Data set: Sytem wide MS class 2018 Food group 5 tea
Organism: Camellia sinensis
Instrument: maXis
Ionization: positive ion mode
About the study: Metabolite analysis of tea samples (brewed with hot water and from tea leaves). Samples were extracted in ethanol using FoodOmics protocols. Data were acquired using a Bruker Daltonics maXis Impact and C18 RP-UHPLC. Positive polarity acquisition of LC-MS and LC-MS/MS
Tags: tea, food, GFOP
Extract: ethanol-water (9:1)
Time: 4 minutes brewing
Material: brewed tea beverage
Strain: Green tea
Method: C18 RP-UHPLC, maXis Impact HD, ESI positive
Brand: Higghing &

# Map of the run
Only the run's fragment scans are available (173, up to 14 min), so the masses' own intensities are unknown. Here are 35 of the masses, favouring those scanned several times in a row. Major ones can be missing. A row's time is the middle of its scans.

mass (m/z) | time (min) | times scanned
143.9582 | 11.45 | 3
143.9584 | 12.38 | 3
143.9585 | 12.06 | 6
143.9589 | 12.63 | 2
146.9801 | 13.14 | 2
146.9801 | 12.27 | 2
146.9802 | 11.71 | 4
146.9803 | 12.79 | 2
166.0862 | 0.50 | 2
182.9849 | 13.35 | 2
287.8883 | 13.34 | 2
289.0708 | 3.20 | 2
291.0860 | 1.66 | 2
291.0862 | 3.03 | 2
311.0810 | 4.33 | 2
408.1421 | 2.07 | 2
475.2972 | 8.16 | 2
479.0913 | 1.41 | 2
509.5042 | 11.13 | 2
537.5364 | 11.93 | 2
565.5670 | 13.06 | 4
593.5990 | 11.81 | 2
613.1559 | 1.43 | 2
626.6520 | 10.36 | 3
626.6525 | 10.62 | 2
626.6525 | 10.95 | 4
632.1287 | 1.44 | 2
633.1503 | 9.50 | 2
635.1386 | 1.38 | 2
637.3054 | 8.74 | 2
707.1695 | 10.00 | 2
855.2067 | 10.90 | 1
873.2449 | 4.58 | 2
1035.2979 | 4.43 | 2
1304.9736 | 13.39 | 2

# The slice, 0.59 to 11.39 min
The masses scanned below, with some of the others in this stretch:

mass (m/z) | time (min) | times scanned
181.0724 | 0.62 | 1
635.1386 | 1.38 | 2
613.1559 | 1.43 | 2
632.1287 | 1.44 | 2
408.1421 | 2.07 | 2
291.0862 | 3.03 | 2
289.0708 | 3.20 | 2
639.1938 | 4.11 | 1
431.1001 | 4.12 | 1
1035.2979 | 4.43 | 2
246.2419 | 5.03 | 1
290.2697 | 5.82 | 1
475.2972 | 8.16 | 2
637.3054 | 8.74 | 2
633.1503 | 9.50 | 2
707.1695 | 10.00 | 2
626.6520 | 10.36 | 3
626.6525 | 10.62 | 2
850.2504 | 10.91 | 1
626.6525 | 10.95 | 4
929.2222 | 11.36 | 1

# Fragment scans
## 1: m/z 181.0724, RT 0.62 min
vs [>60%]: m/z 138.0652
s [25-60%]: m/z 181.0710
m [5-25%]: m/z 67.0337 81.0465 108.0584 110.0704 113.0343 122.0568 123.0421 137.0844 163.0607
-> Best ion formula, uncertain: C7H9N4O2+. This scan alone may not settle the call.

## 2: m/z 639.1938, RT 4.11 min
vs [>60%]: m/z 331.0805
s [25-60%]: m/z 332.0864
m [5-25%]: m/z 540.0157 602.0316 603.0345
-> Ion C29H35O16+, likely [M+H]+ of C29H34O16; structure open. Class: Flavonoids.
Fragment ions: 331.0805 = C17H15O7+

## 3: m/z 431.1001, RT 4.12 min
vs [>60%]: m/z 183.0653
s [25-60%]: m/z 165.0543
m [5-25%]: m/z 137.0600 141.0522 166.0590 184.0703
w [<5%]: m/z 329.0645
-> Tentative formulas, best first: C17H20N4NaO6S+, score 0.11.

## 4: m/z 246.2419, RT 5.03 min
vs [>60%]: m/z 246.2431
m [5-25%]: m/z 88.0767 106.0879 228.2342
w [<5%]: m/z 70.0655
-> Composition C14H32NO2+; not identified further. This scan alone may not settle the call.

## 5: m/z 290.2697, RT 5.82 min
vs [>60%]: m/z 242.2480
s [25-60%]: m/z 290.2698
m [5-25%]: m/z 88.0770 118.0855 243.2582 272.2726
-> Best ion formula, uncertain: C16H36NO3+.
Ranked candidates: 0.11 N,N-bis(2-hydroxyethyl)dodecan-1-amine oxide, CCCCCCCCCCCC[N+]([O-])(CCO)CCO as [M+H]+; 0.03 16-hydroxypalmitic acid, O=C(O)CCCCCCCCCCCCCCCO as [M+NH4]+; 0.86 other
Fragment ions: 118.0855 = C5H12NO2+ (loss of C11H24O); 242.2480 = C15H32NO+ (loss of CH4O2); 290.2698 = precursor

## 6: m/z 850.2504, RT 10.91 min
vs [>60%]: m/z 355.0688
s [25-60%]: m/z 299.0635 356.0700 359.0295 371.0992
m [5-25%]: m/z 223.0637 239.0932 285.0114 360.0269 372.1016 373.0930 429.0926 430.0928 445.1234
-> Reads as siloxane background ion.

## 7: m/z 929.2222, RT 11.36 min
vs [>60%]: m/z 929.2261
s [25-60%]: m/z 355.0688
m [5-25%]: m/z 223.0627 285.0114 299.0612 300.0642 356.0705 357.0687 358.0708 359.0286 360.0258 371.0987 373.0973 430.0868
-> Reads as siloxane background ion.

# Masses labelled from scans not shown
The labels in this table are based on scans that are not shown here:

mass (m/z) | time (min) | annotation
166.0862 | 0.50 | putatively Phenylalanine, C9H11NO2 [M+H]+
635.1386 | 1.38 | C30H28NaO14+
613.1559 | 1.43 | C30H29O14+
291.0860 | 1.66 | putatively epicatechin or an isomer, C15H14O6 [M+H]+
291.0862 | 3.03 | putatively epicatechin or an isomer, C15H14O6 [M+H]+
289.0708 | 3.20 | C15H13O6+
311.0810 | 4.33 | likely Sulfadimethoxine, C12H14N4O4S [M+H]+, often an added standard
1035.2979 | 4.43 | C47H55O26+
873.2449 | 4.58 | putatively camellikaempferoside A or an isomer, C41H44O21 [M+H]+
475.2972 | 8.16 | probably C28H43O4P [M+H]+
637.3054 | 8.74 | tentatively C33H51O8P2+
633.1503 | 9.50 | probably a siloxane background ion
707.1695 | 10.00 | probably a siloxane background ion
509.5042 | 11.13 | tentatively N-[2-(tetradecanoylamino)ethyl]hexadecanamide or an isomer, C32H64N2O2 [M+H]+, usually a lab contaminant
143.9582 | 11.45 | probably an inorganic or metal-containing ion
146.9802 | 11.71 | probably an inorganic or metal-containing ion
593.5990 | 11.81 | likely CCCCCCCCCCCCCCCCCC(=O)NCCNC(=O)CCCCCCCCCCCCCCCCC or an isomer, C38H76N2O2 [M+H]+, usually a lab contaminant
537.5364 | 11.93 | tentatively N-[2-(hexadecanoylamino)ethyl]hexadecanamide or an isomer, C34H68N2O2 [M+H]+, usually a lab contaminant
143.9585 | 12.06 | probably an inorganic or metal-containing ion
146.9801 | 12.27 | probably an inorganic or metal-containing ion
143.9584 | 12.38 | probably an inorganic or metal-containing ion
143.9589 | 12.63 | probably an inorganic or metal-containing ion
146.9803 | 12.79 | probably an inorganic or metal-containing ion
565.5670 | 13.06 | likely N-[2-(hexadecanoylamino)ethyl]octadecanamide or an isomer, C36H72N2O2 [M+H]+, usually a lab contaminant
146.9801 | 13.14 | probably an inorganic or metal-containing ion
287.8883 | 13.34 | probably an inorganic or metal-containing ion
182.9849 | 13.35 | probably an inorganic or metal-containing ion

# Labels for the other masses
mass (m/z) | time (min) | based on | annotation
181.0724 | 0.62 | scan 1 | tentatively C7H9N4O2+
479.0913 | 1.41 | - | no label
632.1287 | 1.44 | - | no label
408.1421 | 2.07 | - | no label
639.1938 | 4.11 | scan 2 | probably C29H34O16 [M+H]+
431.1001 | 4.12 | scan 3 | no label
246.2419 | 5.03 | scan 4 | probably C14H32NO2+
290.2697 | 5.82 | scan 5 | tentatively C16H36NO3+
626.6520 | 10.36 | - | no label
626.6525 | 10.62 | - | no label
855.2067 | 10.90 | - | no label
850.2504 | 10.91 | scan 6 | probably a siloxane background ion
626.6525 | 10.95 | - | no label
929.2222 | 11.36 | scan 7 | probably a siloxane background ion
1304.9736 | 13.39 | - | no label